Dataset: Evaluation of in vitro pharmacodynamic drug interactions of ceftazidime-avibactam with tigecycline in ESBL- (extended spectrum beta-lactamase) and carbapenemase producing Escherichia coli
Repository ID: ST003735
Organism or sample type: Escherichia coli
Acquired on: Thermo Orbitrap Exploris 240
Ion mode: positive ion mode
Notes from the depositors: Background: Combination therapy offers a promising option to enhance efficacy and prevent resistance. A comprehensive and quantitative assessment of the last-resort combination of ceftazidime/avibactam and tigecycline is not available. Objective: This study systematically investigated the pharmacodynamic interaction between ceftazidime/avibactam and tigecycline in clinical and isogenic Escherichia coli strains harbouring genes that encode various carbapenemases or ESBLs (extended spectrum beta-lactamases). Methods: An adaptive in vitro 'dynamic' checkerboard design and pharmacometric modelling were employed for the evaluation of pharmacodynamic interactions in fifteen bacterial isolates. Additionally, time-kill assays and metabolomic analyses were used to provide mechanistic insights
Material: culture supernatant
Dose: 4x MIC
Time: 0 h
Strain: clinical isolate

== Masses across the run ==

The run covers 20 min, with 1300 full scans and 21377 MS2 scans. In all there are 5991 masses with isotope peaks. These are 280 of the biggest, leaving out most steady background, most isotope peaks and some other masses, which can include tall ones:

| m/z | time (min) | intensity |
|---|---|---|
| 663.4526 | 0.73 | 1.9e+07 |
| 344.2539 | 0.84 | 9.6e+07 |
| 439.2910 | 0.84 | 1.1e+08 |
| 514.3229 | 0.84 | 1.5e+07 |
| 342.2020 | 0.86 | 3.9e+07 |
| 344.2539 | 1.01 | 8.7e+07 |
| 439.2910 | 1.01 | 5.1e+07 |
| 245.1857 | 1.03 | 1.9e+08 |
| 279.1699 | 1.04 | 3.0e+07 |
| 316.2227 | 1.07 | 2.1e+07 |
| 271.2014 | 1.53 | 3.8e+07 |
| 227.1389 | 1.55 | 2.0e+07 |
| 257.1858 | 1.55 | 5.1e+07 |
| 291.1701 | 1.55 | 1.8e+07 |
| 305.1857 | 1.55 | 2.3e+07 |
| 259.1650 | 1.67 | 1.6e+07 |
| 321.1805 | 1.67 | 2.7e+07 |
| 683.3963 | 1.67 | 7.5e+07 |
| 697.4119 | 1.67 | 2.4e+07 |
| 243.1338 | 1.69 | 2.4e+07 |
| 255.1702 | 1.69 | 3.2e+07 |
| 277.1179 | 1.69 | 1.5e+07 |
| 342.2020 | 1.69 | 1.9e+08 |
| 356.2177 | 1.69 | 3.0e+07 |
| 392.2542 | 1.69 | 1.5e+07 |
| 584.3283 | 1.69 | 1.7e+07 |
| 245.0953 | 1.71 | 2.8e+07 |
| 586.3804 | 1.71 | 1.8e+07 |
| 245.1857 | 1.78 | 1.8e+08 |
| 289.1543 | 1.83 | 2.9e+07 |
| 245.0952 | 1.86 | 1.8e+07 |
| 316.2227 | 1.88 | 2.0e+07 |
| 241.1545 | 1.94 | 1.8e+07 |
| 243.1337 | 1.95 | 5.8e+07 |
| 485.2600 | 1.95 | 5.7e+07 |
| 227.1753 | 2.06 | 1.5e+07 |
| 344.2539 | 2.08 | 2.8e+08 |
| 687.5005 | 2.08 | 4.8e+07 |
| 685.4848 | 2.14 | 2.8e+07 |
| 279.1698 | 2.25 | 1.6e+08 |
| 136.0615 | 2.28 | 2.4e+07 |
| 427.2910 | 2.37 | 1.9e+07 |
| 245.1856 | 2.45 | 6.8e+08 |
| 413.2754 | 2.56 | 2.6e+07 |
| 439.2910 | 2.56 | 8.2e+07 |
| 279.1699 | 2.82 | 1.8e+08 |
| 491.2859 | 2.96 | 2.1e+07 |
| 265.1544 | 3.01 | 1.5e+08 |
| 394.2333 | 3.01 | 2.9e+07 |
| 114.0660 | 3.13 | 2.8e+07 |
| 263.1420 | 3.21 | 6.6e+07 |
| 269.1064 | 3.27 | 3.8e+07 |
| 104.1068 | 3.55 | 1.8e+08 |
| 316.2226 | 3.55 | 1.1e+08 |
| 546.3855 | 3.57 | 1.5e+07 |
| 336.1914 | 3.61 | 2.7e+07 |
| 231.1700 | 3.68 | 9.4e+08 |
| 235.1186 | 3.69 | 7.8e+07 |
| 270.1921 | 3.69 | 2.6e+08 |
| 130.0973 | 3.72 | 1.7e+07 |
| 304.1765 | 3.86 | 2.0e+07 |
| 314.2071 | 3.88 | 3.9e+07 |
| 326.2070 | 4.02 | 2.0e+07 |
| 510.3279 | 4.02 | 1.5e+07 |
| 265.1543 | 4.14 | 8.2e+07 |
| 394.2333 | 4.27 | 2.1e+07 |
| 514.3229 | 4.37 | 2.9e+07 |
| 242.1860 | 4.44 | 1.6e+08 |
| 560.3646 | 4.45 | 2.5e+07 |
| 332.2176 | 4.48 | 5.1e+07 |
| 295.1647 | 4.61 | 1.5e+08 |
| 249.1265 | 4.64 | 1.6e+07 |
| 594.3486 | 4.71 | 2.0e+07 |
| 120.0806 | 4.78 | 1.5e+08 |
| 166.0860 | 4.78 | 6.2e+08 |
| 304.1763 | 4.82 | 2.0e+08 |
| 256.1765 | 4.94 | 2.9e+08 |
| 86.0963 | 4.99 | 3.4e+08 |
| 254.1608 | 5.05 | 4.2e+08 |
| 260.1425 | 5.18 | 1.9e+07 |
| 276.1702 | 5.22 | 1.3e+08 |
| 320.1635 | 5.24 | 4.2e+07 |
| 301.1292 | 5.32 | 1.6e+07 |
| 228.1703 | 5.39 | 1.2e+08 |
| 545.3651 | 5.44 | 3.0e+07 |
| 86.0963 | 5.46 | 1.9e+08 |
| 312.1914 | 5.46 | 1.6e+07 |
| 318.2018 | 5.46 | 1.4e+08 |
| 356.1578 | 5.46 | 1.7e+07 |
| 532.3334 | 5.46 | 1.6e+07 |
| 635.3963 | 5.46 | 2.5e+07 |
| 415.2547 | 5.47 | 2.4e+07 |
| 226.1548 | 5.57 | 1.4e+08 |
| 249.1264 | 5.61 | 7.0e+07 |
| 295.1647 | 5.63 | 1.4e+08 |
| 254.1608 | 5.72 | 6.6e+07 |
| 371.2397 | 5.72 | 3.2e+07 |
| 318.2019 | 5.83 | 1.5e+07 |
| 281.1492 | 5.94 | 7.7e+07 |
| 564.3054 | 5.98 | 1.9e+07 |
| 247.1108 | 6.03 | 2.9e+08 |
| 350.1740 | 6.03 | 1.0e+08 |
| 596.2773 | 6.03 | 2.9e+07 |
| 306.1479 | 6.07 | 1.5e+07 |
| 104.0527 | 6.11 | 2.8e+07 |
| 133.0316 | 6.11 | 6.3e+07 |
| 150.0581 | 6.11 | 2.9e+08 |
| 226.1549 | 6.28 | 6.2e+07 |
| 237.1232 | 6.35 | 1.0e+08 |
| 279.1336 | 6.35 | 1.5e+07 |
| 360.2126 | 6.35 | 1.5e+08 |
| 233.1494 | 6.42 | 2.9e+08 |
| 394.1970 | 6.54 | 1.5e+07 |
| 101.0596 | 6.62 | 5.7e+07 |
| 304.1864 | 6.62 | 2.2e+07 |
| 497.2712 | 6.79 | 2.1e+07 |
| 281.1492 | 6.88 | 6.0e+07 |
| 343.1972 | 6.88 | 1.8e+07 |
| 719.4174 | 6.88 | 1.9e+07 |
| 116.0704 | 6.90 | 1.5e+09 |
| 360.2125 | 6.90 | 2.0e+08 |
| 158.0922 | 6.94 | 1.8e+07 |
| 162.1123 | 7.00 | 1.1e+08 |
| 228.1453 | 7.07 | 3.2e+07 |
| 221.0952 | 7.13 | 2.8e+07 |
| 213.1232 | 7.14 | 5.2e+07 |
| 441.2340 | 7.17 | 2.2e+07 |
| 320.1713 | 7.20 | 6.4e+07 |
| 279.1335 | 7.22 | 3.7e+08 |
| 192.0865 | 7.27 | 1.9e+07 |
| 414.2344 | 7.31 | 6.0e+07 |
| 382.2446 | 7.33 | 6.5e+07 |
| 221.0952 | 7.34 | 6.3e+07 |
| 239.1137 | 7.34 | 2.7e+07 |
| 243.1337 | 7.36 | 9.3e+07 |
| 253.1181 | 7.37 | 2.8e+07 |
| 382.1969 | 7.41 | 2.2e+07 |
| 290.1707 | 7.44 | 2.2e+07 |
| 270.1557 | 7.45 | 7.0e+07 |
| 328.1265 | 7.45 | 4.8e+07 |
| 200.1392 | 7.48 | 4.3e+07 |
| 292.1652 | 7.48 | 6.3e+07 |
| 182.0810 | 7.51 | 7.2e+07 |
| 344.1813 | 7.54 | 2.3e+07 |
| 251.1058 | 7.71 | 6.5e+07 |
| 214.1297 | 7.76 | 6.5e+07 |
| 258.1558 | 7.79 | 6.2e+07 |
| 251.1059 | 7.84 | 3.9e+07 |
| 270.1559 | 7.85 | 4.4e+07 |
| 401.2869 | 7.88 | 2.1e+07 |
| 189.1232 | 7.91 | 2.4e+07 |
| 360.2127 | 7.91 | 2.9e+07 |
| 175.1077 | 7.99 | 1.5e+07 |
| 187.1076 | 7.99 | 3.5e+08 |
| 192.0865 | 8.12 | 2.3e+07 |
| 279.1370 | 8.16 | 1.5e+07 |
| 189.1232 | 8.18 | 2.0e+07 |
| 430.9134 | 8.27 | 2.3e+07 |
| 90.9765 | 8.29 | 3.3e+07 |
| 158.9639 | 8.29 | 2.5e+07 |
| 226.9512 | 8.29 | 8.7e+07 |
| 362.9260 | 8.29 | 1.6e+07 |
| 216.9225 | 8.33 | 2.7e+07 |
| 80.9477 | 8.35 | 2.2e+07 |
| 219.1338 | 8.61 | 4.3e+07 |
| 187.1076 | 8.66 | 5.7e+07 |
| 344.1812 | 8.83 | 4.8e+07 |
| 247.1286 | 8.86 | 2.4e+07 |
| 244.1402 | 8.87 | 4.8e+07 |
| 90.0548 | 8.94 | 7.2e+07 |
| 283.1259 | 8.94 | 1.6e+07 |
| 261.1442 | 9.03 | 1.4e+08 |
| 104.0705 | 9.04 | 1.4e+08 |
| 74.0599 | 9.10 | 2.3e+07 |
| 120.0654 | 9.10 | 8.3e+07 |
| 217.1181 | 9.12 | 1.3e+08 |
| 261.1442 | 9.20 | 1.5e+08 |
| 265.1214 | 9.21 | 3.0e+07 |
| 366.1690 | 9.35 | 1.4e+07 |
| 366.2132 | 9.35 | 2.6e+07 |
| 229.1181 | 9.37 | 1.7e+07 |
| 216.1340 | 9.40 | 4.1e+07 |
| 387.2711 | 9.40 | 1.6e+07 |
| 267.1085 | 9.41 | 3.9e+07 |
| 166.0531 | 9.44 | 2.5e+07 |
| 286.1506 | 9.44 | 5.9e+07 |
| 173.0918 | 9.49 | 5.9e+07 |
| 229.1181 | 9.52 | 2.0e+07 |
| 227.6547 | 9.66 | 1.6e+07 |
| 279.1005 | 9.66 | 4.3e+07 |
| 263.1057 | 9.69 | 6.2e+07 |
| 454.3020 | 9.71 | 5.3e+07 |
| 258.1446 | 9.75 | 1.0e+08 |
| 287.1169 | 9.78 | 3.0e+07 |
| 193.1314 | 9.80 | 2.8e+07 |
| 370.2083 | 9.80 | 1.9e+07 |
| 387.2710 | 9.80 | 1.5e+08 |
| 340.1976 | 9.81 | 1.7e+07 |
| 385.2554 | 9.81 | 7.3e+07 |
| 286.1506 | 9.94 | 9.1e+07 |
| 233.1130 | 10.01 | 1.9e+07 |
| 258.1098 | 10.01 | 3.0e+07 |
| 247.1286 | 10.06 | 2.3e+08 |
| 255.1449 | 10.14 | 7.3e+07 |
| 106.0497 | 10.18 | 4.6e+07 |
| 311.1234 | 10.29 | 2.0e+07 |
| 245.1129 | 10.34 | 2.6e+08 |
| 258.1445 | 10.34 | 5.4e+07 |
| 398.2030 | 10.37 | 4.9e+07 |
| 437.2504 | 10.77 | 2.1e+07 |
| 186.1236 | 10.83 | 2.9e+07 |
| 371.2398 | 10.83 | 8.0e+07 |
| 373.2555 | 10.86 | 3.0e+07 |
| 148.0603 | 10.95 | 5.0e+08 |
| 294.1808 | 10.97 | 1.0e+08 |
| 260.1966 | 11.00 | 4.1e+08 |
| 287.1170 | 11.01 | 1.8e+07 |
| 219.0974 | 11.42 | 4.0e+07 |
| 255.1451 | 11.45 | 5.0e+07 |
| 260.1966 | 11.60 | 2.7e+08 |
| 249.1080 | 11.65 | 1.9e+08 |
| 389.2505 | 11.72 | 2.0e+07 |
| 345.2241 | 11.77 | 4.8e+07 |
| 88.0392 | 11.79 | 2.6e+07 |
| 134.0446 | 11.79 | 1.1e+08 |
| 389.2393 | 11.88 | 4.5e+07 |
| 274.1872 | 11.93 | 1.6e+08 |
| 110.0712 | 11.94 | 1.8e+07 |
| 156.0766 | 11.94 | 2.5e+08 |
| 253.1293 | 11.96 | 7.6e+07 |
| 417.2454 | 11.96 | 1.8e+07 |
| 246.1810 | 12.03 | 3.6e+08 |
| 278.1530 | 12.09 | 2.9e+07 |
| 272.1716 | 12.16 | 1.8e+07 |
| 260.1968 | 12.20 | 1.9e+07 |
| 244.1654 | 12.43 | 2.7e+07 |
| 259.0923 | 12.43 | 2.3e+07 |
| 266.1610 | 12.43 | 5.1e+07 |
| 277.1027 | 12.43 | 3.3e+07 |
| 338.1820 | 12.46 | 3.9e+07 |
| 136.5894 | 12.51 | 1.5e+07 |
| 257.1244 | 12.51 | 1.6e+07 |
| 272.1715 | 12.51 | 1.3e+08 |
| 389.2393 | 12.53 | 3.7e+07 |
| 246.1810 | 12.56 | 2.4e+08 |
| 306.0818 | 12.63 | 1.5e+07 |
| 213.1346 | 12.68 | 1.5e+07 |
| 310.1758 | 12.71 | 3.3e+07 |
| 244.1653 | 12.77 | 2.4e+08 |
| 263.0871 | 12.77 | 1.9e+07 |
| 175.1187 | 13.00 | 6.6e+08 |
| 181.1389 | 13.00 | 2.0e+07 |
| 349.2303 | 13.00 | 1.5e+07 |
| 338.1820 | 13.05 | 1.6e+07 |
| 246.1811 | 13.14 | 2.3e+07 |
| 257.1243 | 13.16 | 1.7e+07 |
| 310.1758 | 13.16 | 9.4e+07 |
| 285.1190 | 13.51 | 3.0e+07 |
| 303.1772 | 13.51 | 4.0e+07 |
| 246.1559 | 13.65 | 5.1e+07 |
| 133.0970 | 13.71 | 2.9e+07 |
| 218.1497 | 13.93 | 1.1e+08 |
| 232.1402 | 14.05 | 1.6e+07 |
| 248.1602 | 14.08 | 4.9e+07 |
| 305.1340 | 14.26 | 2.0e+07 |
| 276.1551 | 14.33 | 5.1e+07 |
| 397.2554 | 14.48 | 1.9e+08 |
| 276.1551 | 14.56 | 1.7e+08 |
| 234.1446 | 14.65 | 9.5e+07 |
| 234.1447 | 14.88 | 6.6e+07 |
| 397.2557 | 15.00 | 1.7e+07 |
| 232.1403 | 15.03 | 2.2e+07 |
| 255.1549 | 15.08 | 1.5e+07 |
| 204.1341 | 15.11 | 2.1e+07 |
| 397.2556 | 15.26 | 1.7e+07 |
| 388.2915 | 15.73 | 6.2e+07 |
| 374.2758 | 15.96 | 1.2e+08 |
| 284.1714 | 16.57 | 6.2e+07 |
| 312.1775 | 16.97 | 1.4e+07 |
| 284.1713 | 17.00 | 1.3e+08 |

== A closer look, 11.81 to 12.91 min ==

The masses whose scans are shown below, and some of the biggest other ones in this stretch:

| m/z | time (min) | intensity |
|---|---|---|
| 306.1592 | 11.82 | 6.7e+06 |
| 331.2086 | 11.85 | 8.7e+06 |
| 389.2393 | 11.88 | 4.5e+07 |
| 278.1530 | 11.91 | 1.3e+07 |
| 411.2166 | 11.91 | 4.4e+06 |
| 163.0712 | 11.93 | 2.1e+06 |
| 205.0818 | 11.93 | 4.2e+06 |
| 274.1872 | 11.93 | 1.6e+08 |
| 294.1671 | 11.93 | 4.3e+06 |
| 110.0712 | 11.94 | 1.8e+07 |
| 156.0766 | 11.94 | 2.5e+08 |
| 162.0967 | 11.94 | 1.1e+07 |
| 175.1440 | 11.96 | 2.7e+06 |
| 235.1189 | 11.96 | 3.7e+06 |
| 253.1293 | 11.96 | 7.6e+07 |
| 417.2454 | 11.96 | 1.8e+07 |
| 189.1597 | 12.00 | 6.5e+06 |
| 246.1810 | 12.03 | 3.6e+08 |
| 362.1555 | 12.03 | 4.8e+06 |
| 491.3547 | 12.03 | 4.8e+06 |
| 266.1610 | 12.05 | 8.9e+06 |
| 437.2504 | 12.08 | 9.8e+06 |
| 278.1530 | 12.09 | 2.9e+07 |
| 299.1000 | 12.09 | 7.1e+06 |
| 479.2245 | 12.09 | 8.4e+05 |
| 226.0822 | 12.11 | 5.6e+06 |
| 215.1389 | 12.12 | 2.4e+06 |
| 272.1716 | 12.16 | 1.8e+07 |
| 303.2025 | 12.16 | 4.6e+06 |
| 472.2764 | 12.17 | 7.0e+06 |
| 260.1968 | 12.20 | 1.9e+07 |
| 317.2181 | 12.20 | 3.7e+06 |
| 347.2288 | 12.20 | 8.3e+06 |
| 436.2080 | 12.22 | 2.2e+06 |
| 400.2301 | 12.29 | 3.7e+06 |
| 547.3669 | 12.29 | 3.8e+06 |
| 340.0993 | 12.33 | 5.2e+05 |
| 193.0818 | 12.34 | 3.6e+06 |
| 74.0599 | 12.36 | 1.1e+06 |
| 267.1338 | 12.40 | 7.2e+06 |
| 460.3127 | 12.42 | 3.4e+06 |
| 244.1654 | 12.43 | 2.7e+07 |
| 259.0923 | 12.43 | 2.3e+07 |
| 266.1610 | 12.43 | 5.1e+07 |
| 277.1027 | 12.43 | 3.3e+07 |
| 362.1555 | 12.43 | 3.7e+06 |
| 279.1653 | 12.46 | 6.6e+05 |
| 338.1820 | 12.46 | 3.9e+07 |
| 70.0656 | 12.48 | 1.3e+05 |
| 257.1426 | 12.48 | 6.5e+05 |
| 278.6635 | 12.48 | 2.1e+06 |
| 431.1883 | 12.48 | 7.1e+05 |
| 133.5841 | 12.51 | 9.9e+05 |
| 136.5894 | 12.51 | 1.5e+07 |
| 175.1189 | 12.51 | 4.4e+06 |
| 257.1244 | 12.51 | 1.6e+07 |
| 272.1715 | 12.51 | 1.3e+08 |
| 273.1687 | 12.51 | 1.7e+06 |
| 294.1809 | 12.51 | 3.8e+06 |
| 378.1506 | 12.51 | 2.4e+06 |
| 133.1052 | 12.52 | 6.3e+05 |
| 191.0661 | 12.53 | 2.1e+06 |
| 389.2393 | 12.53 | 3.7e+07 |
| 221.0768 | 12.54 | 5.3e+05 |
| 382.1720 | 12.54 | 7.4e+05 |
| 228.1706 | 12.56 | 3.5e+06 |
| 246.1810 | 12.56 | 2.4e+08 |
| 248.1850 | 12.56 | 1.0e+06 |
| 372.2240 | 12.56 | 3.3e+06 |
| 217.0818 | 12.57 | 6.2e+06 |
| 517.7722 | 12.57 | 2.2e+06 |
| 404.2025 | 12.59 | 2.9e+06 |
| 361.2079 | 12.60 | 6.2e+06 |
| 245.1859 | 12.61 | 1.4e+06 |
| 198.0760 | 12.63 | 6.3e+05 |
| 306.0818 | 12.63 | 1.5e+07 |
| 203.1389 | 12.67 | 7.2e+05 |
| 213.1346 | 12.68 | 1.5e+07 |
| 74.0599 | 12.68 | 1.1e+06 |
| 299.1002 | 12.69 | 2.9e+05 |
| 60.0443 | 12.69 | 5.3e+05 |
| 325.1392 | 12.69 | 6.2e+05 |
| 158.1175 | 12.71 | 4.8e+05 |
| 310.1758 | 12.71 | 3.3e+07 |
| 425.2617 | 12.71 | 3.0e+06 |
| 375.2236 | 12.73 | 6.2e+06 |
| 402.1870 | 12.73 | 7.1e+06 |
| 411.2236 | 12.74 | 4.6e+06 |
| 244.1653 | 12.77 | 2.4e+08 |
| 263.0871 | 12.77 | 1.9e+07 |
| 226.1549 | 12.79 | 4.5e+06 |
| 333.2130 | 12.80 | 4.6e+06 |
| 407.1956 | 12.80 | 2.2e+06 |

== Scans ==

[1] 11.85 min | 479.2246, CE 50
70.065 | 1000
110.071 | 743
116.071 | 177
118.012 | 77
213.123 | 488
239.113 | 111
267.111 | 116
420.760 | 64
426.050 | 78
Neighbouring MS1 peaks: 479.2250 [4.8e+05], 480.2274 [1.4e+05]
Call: Ion C21H31N6O7+, likely [M+H]+ of C21H30N6O7; structure open.
Peak formulas, by exact mass:
  70.065 C4H8N+
  110.071 C5H8N3+
  116.071 C5H10NO2+
  213.123 C10H17N2O3+
  239.113 C10H15N4O3+

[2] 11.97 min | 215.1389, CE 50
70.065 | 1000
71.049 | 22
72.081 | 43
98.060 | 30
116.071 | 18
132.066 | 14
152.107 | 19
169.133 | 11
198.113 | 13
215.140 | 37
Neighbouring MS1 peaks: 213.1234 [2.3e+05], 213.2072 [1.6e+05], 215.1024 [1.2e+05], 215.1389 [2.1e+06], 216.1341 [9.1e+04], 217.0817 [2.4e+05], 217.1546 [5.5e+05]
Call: Ion formula C10H19N2O3+; adduct and structure open. Possibly formed in the source.
Peak formulas, by exact mass:
  70.065 C4H8N+
  72.081 C4H10N+
  215.140 precursor

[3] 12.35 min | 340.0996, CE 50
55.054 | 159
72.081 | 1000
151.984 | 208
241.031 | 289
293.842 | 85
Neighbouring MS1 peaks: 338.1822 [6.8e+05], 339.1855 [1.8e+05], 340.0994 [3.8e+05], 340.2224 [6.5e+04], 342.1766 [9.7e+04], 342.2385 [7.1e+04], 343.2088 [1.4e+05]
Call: Ion C11H22N3O5S2+, likely [M+H]+ of C11H21N3O5S2; structure open.
Peak formulas, by exact mass:
  55.054 C4H7+
  72.081 C4H10N+
  151.984 C3H6NO2S2+
  241.031 C6H13N2O4S2+ (loss of C5H9NO)
Chance of each structure for C11H21N3O5S2 [M+H]+:
  CC(C)C(N)C(=O)NC(CSSCC(N)C(=O)O)C(=O)O (in silico) (0.20)
  something else (0.80)

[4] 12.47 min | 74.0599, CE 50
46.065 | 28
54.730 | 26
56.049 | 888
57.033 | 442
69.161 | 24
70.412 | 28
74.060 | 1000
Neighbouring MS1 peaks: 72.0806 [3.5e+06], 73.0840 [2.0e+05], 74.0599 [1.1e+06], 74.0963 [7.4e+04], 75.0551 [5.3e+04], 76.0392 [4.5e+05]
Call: Ion C3H8NO+, likely [M+H]+ of C3H7NO; structure open.
Peak formulas, by exact mass:
  56.049 C3H6N+ (loss of H2O)
  57.033 C3H5O+ (loss of NH3)
  74.060 precursor
Chance of each structure for C3H7NO [M+H]+:
  Aminoacetone, CC(=O)CN (0.39)
  Propanamide, CCC(N)=O (0.09)
  2-aminoprop-2-en-1-ol, C=C(N)CO (0.03)
  something else (0.49)

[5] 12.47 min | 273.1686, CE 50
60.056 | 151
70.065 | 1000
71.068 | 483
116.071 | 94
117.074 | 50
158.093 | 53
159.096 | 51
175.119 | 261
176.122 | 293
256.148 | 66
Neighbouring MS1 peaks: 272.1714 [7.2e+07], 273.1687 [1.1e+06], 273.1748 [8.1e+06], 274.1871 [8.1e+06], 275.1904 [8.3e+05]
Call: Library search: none. No confident formula. Fragments with one fitting formula: 158.093 C6H12N3O2+, 70.065 C4H8N+. Often a marker: 70.065 (proline immonium); isomers are possible. The spectrum may be mixed.

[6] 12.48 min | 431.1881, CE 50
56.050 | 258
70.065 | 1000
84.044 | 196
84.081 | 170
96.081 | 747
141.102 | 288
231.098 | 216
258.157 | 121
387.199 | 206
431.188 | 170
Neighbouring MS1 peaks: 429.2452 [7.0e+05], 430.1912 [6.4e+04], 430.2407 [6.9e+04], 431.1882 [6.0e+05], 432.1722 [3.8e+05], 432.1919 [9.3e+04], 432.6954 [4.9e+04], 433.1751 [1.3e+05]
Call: Best ion formula, uncertain: C16H27N6O8+.
Peak formulas, by exact mass:
  56.050 C3H6N+
  70.065 C4H8N+
  84.044 C4H6NO+
  84.081 C5H10N+
  96.081 C6H10N+
  141.102 C7H13N2O+
  387.199 C15H27N6O6+ (loss of CO2)
  431.188 precursor

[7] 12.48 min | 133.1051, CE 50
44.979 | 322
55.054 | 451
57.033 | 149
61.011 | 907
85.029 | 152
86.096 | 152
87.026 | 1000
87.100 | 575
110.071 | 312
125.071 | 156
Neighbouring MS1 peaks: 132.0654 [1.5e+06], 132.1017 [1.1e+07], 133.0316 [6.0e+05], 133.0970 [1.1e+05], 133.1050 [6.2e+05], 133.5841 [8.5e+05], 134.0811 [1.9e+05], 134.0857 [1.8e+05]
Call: Ion formula C6H14NO2+; adduct and structure open. The selected precursor is its M+1 isotope peak. The spectrum may be mixed.

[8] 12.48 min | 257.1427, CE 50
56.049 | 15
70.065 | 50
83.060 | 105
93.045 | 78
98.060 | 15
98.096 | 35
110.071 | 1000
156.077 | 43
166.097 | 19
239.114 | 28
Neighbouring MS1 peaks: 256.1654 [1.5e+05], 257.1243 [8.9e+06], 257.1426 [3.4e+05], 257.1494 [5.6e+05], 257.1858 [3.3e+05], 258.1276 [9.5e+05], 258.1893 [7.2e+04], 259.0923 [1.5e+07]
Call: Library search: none. Formula candidates: C11H21N4OS+ 0.83. The first would be C11H20N4OS as [M+H]+. Assuming C11H21N4OS+: fragment formulas: 110.071 C5H8N3+, 93.045 C5H5N2+, 83.060 C4H7N2+, 70.065 C4H8N+. The spectrum may be mixed.

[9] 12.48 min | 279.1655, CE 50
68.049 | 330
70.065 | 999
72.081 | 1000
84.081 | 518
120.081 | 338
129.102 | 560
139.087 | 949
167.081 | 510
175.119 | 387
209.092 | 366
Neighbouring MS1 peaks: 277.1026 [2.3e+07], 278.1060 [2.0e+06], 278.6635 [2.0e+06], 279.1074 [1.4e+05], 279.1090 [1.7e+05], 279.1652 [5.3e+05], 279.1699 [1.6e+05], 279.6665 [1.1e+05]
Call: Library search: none. No confident formula. Fragments with one fitting formula: 129.102 C6H13N2O+, 120.081 C8H10N+, 84.081 C5H10N+, 72.081 C4H10N+, 70.065 C4H8N+, 68.049 C4H6N+. Often a marker: 120.081 (phenylalanine immonium), 84.081 (lysine or pipecolate immonium), 70.065 (proline immonium); isomers are possible.

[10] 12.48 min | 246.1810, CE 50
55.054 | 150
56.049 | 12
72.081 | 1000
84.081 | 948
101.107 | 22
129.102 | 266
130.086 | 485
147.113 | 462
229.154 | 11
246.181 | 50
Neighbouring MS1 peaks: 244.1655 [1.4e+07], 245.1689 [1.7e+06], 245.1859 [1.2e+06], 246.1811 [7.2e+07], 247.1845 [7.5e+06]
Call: [M+H]+ of C11H23N3O3; a weak lead is Valyllysine, CC(C)C(N)C(=O)NC(CCCCN)C(=O)O or something close to it. Class: Carboxylic acids and derivatives.
Peak formulas, by exact mass:
  55.054 C4H7+
  72.081 C4H10N+
  84.081 C5H10N+
  129.102 C6H13N2O+
  130.086 C6H12NO2+
  147.113 C6H15N2O2+ (loss of C5H9NO)
  246.181 precursor

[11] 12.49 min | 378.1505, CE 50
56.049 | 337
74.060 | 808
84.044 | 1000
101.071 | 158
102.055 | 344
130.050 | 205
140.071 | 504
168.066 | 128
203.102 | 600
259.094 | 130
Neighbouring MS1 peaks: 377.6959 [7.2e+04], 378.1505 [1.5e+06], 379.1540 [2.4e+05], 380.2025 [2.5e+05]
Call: [M+H]+ of C14H23N3O9; a weak lead is Thr-Glu-Glu, CC(O)C(N)C(=O)NC(CCC(=O)O)C(=O)NC(CCC(=O)O)C(=O)O or something close to it.
Peak formulas, by exact mass:
  56.049 C3H6N+
  74.060 C3H8NO+
  84.044 C4H6NO+
  101.071 C4H9N2O+
  102.055 C4H8NO2+
  130.050 C5H8NO3+
  140.071 C7H10NO2+
  168.066 C8H10NO3+
  203.102 C8H15N2O4+

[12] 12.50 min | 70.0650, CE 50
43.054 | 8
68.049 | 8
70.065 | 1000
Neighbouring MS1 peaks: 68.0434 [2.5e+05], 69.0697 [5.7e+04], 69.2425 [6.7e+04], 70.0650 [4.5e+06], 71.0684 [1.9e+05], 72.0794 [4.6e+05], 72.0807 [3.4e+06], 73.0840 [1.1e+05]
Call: Elutes with scan 6, which has this ion among its fragments, so it may be a piece formed before the scan. Without that clue: Ion formula C4H8N+; adduct and structure open. Possibly formed in the source.
Peak formulas, by exact mass:
  43.054 C3H7+ (loss of HCN)
  70.065 precursor

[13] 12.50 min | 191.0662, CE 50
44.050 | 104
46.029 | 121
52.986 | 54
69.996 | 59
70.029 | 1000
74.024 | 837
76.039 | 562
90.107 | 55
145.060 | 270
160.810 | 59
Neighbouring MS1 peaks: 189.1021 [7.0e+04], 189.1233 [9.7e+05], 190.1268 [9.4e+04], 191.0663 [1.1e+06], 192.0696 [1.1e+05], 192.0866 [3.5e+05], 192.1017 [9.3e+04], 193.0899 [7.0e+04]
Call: Tentatively H-ASP(GLY-OH)-OH, NC(CC(=O)NCC(=O)O)C(=O)O (C6H10N2O5, [M+H]+).
Peak formulas, by exact mass:
  44.050 C2H6N+
  46.029 CH4NO+
  70.029 C3H4NO+
  74.024 C2H4NO2+
  76.039 C2H6NO2+
  145.060 C5H9N2O3+ (loss of CH2O2)
Chance of each structure for C6H10N2O5 [M+H]+:
  H-ASP(GLY-OH)-OH, NC(CC(=O)NCC(=O)O)C(=O)O (0.58)
  NC(CC(=O)O)C(=O)NCC(=O)O (0.08)
  something else (0.34)

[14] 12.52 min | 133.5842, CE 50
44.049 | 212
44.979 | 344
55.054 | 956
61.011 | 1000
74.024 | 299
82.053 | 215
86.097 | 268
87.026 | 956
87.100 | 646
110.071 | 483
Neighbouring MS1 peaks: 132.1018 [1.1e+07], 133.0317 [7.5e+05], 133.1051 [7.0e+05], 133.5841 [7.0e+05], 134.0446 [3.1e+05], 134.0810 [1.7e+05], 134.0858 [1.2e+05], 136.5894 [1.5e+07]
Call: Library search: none. No confident formula. The spectrum may be mixed.

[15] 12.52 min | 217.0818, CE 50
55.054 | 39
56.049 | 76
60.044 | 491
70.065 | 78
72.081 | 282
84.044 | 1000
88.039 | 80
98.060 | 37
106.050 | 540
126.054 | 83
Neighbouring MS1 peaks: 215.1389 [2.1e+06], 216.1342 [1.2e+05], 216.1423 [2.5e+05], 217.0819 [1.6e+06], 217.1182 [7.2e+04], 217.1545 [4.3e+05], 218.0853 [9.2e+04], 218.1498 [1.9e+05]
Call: [M+H]+ of C8H12N2O5; a weak lead is O=C1CCC(C(=O)NC(CO)C(=O)O)N1 or something close to it.
Peak formulas, by exact mass:
  56.049 C3H6N+
  60.044 C2H6NO+
  70.065 C4H8N+
  72.081 C4H10N+
  84.044 C4H6NO+
  88.039 C3H6NO2+
  106.050 C3H8NO3+
  126.054 C6H8NO2+ (loss of C2H5NO3)
Chance of each structure:
  O=C1CCC(C(=O)NC(CO)C(=O)O)N1 as [M+H]+ (0.46)
  H-glu-ser-oh, NC(CCC(=O)O)C(=O)NC(CO)C(=O)O as [M+H-H2O]+ (0.09)
  something else (0.45)

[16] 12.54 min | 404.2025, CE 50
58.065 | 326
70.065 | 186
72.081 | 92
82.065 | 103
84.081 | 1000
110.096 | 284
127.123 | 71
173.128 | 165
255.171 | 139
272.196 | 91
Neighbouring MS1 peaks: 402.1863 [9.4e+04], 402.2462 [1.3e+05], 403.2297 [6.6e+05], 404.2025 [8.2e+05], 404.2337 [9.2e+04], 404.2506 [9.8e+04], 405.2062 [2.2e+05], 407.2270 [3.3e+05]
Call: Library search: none. Formula candidates: C17H30N3O8+ 0.82. The first would be C17H29N3O8 as [M+H]+. Assuming C17H30N3O8+: fragment formulas: 272.196 C13H26N3O3+, 255.171 C13H23N2O3+, 173.128 C8H17N2O2+, 127.123 C7H15N2+, 110.096 C7H12N+, 84.081 C5H10N+, 82.065 C5H8N+, 72.081 C4H10N+, 70.065 C4H8N+, 58.065 C3H8N+.

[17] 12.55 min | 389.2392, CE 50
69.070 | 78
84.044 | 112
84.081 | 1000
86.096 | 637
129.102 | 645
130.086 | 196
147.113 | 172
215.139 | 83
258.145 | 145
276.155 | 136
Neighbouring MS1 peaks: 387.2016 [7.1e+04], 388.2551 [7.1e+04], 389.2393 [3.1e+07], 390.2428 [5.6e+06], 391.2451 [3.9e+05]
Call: [M+H]+ of C17H32N4O6; a weak lead is Lys-Ile-Glu, CCC(C)C(NC(=O)C(N)CCCCN)C(=O)NC(CCC(=O)O)C(=O)O or something close to it. Class: Polypeptides.
Peak formulas, by exact mass:
  69.070 C5H9+
  84.044 C4H6NO+
  84.081 C5H10N+
  86.096 C5H12N+
  129.102 C6H13N2O+
  130.086 C6H12NO2+
  147.113 C6H15N2O2+
  215.139 C10H19N2O3+
  258.145 C11H20N3O4+
  276.155 C11H22N3O5+
Chance of each structure for C17H32N4O6 [M+H]+:
  Lys-Ile-Glu, CCC(C)C(NC(=O)C(N)CCCCN)C(=O)NC(CCC(=O)O)C(=O)O (0.30)
  Lys-Leu-Glu, CC(C)CC(NC(=O)C(N)CCCCN)C(=O)NC(CCC(=O)O)C(=O)O (0.11)
  something else (0.59)

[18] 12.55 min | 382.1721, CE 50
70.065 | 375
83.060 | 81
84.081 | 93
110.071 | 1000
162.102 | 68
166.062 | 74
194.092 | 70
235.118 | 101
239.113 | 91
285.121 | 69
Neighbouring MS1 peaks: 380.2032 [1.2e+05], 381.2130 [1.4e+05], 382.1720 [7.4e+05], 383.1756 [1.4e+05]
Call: Ion formula C16H24N5O6+; adduct and structure open.
Peak formulas, by exact mass:
  70.065 C4H8N+
  83.060 C4H7N2+
  84.081 C5H10N+
  110.071 C5H8N3+
  162.102 C9H12N3+
  194.092 C9H12N3O2+
  235.118 C10H19O6+
  239.113 C10H15N4O3+

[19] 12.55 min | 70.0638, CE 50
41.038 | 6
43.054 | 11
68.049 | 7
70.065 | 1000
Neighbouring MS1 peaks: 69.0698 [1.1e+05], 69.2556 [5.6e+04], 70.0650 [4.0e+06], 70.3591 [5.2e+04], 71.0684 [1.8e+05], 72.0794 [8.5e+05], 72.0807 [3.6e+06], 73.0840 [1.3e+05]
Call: Comes out with scan 6, which has this ion among its fragments, so it may be a piece broken off in the ion source. From this scan alone: Best ion formula, uncertain: C4H8N+.
Peak formulas, by exact mass:
  41.038 C3H5+ (loss of CH3N)
  43.054 C3H7+ (loss of HCN)
  70.065 precursor

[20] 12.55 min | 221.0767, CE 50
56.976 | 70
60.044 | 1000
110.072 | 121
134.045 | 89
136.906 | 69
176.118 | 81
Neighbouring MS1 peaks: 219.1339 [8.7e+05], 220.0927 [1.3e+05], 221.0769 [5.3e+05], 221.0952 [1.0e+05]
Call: Best ion formula, uncertain: C7H13N2O6+.
Peak formulas, by exact mass:
  60.044 C2H6NO+
  134.045 C4H8NO4+ (loss of C3H5NO2)
Chance of each structure for C7H12N2O6 [M+H]+:
  H-ser-asp-oh, NC(CO)C(=O)NC(CC(=O)O)C(=O)O (0.11)
  something else (0.89)

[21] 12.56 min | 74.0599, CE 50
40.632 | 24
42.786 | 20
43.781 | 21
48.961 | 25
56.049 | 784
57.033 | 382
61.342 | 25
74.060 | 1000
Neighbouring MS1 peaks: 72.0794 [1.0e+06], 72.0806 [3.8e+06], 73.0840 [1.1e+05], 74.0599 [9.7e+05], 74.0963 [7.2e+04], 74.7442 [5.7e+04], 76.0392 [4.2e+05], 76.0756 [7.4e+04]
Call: Ion C3H8NO+, likely [M+H]+ of C3H7NO; structure open.
Peak formulas, by exact mass:
  56.049 C3H6N+ (loss of H2O)
  57.033 C3H5O+ (loss of NH3)
  74.060 precursor
Chance of each structure for C3H7NO [M+H]+:
  2-aminoprop-2-en-1-ol, C=C(N)CO (0.28)
  Propanamide, CCC(N)=O (0.14)
  Aminoacetone, CC(=O)CN (0.10)
  N-Methylacetamide, CNC(C)=O (0.08)
  something else (0.40)

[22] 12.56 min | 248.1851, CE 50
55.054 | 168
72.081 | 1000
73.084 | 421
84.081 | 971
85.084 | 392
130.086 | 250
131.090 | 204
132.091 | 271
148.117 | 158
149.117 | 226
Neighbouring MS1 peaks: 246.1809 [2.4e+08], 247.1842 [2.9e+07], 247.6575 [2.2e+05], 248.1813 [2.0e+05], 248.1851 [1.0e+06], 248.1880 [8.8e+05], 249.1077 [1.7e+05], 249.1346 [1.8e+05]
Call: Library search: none. No confident formula. Fragments with one fitting formula: 149.117 C7H17O3+, 130.086 C6H12NO2+, 84.081 C5H10N+, 72.081 C4H10N+, 55.054 C4H7+. Often a marker: 84.081 (lysine or pipecolate immonium); isomers are possible. The spectrum may be mixed.

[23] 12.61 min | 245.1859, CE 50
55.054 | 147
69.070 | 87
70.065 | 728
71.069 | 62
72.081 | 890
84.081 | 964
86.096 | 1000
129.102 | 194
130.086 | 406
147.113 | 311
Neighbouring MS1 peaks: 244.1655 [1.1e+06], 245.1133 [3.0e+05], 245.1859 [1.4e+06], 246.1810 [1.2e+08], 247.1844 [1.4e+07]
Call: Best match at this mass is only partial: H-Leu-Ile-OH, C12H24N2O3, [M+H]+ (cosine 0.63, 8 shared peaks). No confident formula. Fragments with one fitting formula: 147.113 C6H15N2O2+, 130.086 C6H12NO2+, 129.102 C6H13N2O+, 86.096 C5H12N+, 84.081 C5H10N+, 72.081 C4H10N+, 70.065 C4H8N+, 69.070 C5H9+, 55.054 C4H7+. Often a marker: 86.096 (leucine or isoleucine immonium), 84.081 (lysine or pipecolate immonium), 70.065 (proline immonium); isomers are possible.

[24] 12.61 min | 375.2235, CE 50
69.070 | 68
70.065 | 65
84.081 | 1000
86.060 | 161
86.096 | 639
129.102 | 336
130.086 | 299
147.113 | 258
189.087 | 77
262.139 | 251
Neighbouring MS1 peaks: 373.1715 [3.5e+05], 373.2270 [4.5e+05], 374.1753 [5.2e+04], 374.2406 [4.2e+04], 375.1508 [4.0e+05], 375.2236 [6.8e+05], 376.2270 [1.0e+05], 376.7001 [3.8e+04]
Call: Ion C16H31N4O6+, likely [M+H]+ of C16H30N4O6; structure open.
Peak formulas, by exact mass:
  69.070 C5H9+
  70.065 C4H8N+
  84.081 C5H10N+
  86.060 C4H8NO+
  86.096 C5H12N+
  129.102 C6H13N2O+
  130.086 C6H12NO2+
  147.113 C6H15N2O2+
  189.087 C7H13N2O4+
  262.139 C10H20N3O5+
Chance of each structure for C16H30N4O6 [M+H]+:
  isoleucylaspartyllysine, CCC(C)C(N)C(=O)NC(CC(=O)O)C(=O)NC(CCCCN)C(=O)O (0.24)
  leucylaspartyllysine, CC(C)CC(N)C(=O)NC(CC(=O)O)C(=O)NC(CCCCN)C(=O)O (0.07)
  something else (0.69)

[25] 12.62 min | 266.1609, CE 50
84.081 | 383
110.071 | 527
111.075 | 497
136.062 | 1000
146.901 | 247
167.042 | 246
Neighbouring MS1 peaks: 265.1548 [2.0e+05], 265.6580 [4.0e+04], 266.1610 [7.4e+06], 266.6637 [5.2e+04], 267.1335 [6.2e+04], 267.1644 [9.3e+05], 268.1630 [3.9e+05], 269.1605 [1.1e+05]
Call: Ion formula C12H20N5O2+; adduct and structure open. A better scan would help confirm this.
Peak formulas, by exact mass:
  84.081 C5H10N+
  110.071 C5H8N3+
  136.062 C5H6N5+

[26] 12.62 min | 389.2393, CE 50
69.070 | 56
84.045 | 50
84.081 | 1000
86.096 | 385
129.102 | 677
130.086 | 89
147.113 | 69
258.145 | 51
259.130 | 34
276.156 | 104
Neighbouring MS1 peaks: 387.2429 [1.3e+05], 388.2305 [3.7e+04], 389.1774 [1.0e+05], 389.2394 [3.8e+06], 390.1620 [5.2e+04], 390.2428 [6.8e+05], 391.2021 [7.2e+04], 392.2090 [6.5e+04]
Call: [M+H]+ of C17H32N4O6; a weak lead is Lys-Ile-Glu, CCC(C)C(NC(=O)C(N)CCCCN)C(=O)NC(CCC(=O)O)C(=O)O or something close to it. Class: Polypeptides.
Peak formulas, by exact mass:
  69.070 C5H9+
  84.045 C4H6NO+
  84.081 C5H10N+
  86.096 C5H12N+
  129.102 C6H13N2O+
  130.086 C6H12NO2+
  147.113 C6H15N2O2+
  258.145 C11H20N3O4+
  276.156 C11H22N3O5+
Chance of each structure for C17H32N4O6 [M+H]+:
  Lys-Ile-Glu, CCC(C)C(NC(=O)C(N)CCCCN)C(=O)NC(CCC(=O)O)C(=O)O (0.30)
  Lys-Leu-Glu, CC(C)CC(NC(=O)C(N)CCCCN)C(=O)NC(CCC(=O)O)C(=O)O (0.11)
  something else (0.59)

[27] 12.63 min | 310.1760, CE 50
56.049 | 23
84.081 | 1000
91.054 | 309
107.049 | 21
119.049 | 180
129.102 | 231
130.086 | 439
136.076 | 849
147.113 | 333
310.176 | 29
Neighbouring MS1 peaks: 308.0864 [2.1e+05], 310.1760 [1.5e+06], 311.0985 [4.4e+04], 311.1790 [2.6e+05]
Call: [M+H]+ of C15H23N3O4; probably tyrosyllysine, NCCCCC(NC(=O)C(N)Cc1ccc(O)cc1)C(=O)O or a near isomer.
Peak formulas, by exact mass:
  84.081 C5H10N+
  91.054 C7H7+
  119.049 C8H7O+
  129.102 C6H13N2O+
  130.086 C6H12NO2+
  136.076 C8H10NO+
  147.113 C6H15N2O2+
  310.176 precursor

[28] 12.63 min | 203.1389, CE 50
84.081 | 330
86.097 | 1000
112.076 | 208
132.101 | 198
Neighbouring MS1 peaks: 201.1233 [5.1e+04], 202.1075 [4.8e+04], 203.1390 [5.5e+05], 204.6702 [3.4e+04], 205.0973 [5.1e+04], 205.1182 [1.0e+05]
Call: Ion C9H19N2O3+, likely [M+H]+ of C9H18N2O3; structure open.
Peak formulas, by exact mass:
  84.081 C5H10N+
  86.097 C5H12N+
  112.076 C6H10NO+ (loss of C3H9NO2)
  132.101 C6H14NO2+ (loss of C3H5NO)
Chance of each structure for C9H18N2O3 [M+H]+:
  Ala-Ile, CCC(C)C(NC(=O)C(C)N)C(=O)O (0.42)
  Ala-Leu, CC(C)CC(NC(=O)C(C)N)C(=O)O (0.03)
  something else (0.55)

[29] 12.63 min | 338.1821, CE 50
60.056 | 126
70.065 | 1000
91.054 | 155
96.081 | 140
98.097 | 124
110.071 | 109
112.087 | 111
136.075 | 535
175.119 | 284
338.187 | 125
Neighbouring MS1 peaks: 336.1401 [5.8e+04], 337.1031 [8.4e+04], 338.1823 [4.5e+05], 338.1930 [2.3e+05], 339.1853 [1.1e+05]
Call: [M+H]+ of C15H23N5O4; probably Kyotorphin, N=C(N)NCCCC(NC(=O)C(N)Cc1ccc(O)cc1)C(=O)O or a near isomer. Class: Carboxylic acids and derivatives.
Peak formulas, by exact mass:
  70.065 C4H8N+
  91.054 C7H7+
  96.081 C6H10N+
  98.097 C6H12N+
  110.071 C5H8N3+
  112.087 C5H10N3+
  136.075 C8H10NO+
  175.119 C6H15N4O2+

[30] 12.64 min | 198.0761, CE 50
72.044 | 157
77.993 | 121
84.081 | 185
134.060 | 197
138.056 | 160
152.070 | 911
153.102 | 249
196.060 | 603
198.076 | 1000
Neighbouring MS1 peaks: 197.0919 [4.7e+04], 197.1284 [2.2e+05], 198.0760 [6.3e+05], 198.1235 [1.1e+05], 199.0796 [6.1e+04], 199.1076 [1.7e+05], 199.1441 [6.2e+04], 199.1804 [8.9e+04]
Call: Ion C9H12NO4+, likely [M+H]+ of C9H11NO4; structure open.
Peak formulas, by exact mass:
  72.044 C3H6NO+
  84.081 C5H10N+
  134.060 C8H8NO+ (loss of CH2O2 + H2O)
  138.056 C7H8NO2+ (loss of C2H4O2)
  152.070 C8H10NO2+ (loss of CH2O2)
  198.076 precursor
Chance of each structure for C9H11NO4 [M+H]+:
  dopa, NC(Cc1ccc(O)c(O)c1)C(=O)O (0.25)
  2-(4-hydroxy-3,5-dimethyl-6-oxo-1H-pyridin-2-yl)acetic acid, Cc1c(O)nc(CC(=O)O)c(C)c1O (0.04)
  3, 4 Dihydroxy phenyl alanine, CC(Nc1ccc(O)c(O)c1)C(=O)O (0.03)
  something else (0.68)

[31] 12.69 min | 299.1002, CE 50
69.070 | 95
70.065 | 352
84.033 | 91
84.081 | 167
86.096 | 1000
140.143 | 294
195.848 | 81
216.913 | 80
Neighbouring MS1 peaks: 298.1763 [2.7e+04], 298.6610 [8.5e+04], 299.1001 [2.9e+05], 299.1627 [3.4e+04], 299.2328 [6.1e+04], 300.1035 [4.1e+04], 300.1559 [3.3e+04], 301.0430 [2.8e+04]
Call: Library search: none. Formula candidates: C9H20N2O7P+ 0.14. Fragments with one fitting formula: 86.096 C5H12N+, 84.081 C5H10N+, 70.065 C4H8N+, 69.070 C5H9+. Often a marker: 86.096 (leucine or isoleucine immonium), 84.081 (lysine or pipecolate immonium), 70.065 (proline immonium); isomers are possible.

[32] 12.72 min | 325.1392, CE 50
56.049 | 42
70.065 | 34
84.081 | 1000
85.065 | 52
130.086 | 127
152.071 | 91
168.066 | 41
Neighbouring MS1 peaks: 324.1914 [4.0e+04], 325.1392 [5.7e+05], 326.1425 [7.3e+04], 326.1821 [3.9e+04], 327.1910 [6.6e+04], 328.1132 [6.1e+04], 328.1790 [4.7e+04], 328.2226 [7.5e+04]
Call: Best ion formula, uncertain: C15H21N2O6+.
Peak formulas, by exact mass:
  56.049 C3H6N+
  84.081 C5H10N+
  85.065 C5H9O+
  130.086 C6H12NO2+
  152.071 C8H10NO2+
  168.066 C8H10NO3+

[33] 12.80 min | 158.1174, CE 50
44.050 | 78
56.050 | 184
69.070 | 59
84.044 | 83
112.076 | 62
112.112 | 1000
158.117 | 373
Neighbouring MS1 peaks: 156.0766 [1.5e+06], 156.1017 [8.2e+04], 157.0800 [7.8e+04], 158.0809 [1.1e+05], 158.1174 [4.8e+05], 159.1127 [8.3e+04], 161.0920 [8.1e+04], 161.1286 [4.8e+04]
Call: Ion formula C8H16NO2+; adduct and structure open. Class: Carboxylic acids and derivatives. Possibly formed in the source.
Peak formulas, by exact mass:
  44.050 C2H6N+
  56.050 C3H6N+
  69.070 C5H9+ (loss of C3H7NO2)
  84.044 C4H6NO+ (loss of C4H10O)
  112.076 C6H10NO+ (loss of C2H6O)
  112.112 C7H14N+ (loss of CH2O2)
  158.117 precursor

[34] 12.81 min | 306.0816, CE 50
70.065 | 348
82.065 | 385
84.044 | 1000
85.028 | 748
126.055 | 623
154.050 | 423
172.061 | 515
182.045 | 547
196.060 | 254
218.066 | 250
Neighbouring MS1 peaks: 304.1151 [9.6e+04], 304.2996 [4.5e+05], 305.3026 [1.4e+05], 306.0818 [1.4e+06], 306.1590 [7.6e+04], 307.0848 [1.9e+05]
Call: Ion C11H16NO9+, likely [M+H]+ of C11H15NO9; structure open.
Peak formulas, by exact mass:
  70.065 C4H8N+
  82.065 C5H8N+
  84.044 C4H6NO+
  85.028 C4H5O2+
  126.055 C6H8NO2+
  154.050 C7H8NO3+
  172.061 C7H10NO4+
  182.045 C8H8NO4+
  196.060 C9H10NO4+
  218.066 C8H12NO6+ (loss of C3H4O3)

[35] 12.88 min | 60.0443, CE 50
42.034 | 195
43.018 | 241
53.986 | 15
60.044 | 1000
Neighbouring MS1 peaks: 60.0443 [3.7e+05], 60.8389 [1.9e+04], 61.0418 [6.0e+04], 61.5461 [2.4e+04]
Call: Ion formula C2H6NO+; adduct and structure open. Possibly formed in the source.
Peak formulas, by exact mass:
  42.034 C2H4N+ (loss of H2O)
  43.018 C2H3O+ (loss of NH3)
  60.044 precursor

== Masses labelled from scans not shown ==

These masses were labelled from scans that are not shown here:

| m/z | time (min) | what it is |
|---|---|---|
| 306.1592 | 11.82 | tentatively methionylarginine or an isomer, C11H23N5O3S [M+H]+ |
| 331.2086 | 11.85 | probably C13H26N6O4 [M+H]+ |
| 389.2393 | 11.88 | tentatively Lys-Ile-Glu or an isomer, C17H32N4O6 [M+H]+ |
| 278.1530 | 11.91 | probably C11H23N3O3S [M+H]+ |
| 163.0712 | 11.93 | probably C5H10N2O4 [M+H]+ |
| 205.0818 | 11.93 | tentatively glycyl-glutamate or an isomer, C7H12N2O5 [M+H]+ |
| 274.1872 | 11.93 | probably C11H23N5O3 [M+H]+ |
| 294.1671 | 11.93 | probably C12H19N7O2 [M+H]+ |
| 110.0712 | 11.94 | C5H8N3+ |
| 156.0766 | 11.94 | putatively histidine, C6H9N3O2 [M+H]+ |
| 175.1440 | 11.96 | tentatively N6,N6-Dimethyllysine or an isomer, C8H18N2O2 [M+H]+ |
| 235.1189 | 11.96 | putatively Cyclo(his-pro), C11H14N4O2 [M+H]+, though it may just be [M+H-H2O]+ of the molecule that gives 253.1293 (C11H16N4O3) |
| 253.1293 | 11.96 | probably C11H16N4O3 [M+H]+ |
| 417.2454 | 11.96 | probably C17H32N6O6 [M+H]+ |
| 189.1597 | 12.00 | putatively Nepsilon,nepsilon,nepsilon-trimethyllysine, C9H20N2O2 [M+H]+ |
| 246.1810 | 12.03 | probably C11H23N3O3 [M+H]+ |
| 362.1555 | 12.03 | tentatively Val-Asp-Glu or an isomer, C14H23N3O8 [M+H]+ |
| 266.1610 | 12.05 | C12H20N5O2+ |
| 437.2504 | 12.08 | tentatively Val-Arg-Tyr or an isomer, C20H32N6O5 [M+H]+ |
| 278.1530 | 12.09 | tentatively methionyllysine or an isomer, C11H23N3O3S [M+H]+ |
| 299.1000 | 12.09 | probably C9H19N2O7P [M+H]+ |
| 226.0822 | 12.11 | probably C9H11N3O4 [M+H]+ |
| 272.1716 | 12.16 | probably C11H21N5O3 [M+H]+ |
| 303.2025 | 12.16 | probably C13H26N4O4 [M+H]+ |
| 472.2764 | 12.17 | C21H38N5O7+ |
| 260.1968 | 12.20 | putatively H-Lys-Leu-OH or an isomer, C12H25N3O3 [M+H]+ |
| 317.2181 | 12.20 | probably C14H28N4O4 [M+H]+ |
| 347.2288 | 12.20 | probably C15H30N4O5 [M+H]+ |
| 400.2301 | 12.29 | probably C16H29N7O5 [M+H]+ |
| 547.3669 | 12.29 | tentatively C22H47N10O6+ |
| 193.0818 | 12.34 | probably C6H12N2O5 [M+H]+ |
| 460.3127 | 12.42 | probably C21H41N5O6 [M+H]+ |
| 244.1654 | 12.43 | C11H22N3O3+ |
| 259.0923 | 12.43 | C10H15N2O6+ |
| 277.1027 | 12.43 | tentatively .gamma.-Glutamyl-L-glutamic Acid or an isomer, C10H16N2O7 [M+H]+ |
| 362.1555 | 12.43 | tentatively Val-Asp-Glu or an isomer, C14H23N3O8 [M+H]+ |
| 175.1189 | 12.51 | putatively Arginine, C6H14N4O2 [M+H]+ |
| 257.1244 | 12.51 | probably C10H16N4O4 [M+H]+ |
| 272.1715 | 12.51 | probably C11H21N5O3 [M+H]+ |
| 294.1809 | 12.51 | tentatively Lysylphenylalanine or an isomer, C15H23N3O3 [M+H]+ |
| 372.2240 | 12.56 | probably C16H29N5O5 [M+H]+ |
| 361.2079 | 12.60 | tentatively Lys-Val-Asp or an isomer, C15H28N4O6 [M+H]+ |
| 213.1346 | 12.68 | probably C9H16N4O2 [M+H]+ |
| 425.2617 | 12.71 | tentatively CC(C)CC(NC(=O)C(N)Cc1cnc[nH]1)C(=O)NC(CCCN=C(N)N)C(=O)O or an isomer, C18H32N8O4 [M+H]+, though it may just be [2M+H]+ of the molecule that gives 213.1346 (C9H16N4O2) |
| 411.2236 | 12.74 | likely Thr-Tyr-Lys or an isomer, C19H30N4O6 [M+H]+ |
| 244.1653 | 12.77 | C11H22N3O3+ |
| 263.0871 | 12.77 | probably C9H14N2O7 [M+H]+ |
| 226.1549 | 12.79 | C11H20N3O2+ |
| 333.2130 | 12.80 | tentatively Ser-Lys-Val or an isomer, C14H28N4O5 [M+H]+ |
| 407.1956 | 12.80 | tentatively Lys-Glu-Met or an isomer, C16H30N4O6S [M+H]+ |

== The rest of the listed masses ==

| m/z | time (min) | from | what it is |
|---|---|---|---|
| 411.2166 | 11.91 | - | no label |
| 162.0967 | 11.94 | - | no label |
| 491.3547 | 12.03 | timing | probably [2M+H]+ of the molecule that gives 246.1810 (C11H23N3O3) |
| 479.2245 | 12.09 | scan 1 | probably C21H30N6O7 [M+H]+ |
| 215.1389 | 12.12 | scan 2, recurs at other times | C10H19N2O3+ (perhaps background, or a peak's tail) |
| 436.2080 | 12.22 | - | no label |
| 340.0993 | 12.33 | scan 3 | probably C11H21N3O5S2 [M+H]+ |
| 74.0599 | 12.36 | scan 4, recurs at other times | probably C3H7NO [M+H]+ (perhaps background, or a peak's tail) |
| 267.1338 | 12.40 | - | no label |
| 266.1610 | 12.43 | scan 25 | probably C12H20N5O2+ |
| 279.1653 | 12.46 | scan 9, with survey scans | probably an isotope peak of 278.6635 |
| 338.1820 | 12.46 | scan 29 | likely Kyotorphin or an isomer, C15H23N5O4 [M+H]+ |
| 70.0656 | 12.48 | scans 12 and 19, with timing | C4H8N+, probably an in-source fragment of the molecule that gives 382.1720 (C16H24N5O6+) |
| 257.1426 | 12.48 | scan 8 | no label |
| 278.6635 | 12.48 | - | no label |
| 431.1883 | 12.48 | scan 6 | tentatively C16H27N6O8+ |
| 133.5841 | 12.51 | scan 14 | no label |
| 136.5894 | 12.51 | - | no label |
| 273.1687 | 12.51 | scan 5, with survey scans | probably an isotope peak of 272.1715 |
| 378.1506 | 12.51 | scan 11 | tentatively Thr-Glu-Glu or an isomer, C14H23N3O9 [M+H]+ |
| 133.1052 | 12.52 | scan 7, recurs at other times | perhaps an isotope peak of C6H14NO2+ (perhaps background, or a peak's tail) |
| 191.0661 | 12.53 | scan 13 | tentatively H-ASP(GLY-OH)-OH, C6H10N2O5 [M+H]+ |
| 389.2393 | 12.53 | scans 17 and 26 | tentatively Lys-Ile-Glu or an isomer, C17H32N4O6 [M+H]+ |
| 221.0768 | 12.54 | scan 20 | tentatively C7H13N2O6+ |
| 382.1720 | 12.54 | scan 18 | C16H24N5O6+ |
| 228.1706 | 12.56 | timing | probably [M+H-H2O]+ of the molecule that gives 246.1810 (tentatively Valyllysine or an isomer) |
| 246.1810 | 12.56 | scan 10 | tentatively Valyllysine or an isomer, C11H23N3O3 [M+H]+ |
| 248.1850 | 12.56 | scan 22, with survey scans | probably an isotope peak of 246.1810 |
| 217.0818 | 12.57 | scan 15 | tentatively O=C1CCC(C(=O)NC(CO)C(=O)O)N1 or an isomer, C8H12N2O5 [M+H]+ |
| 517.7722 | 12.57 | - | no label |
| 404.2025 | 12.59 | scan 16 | no label |
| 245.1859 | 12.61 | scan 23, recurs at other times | no label (perhaps background, or a peak's tail) |
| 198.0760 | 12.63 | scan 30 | probably C9H11NO4 [M+H]+ |
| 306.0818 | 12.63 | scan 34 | probably C11H15NO9 [M+H]+ |
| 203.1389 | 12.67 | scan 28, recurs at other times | probably C9H18N2O3 [M+H]+ (perhaps background, or a peak's tail) |
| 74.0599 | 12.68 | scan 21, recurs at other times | probably C3H7NO [M+H]+ (perhaps background, or a peak's tail) |
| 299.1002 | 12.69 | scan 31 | no label |
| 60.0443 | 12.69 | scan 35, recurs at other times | C2H6NO+ (perhaps background, or a peak's tail) |
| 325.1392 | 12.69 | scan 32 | tentatively C15H21N2O6+ |
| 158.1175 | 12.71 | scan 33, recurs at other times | C8H16NO2+ (perhaps background, or a peak's tail) |
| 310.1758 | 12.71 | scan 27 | likely tyrosyllysine or an isomer, C15H23N3O4 [M+H]+ |
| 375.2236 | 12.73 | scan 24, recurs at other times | probably C16H30N4O6 [M+H]+ (perhaps background, or a peak's tail) |
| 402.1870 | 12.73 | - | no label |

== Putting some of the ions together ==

- At 12.03 min, 2 masses probably come from one molecule, C11H23N3O3: 246.1810 [M+H]+ and 491.3547 [2M+H]+.
- At 12.56 min, 2 masses probably come from one molecule, tentatively Valyllysine or an isomer (C11H23N3O3): 246.1810 [M+H]+ and 228.1706 [M+H-H2O]+.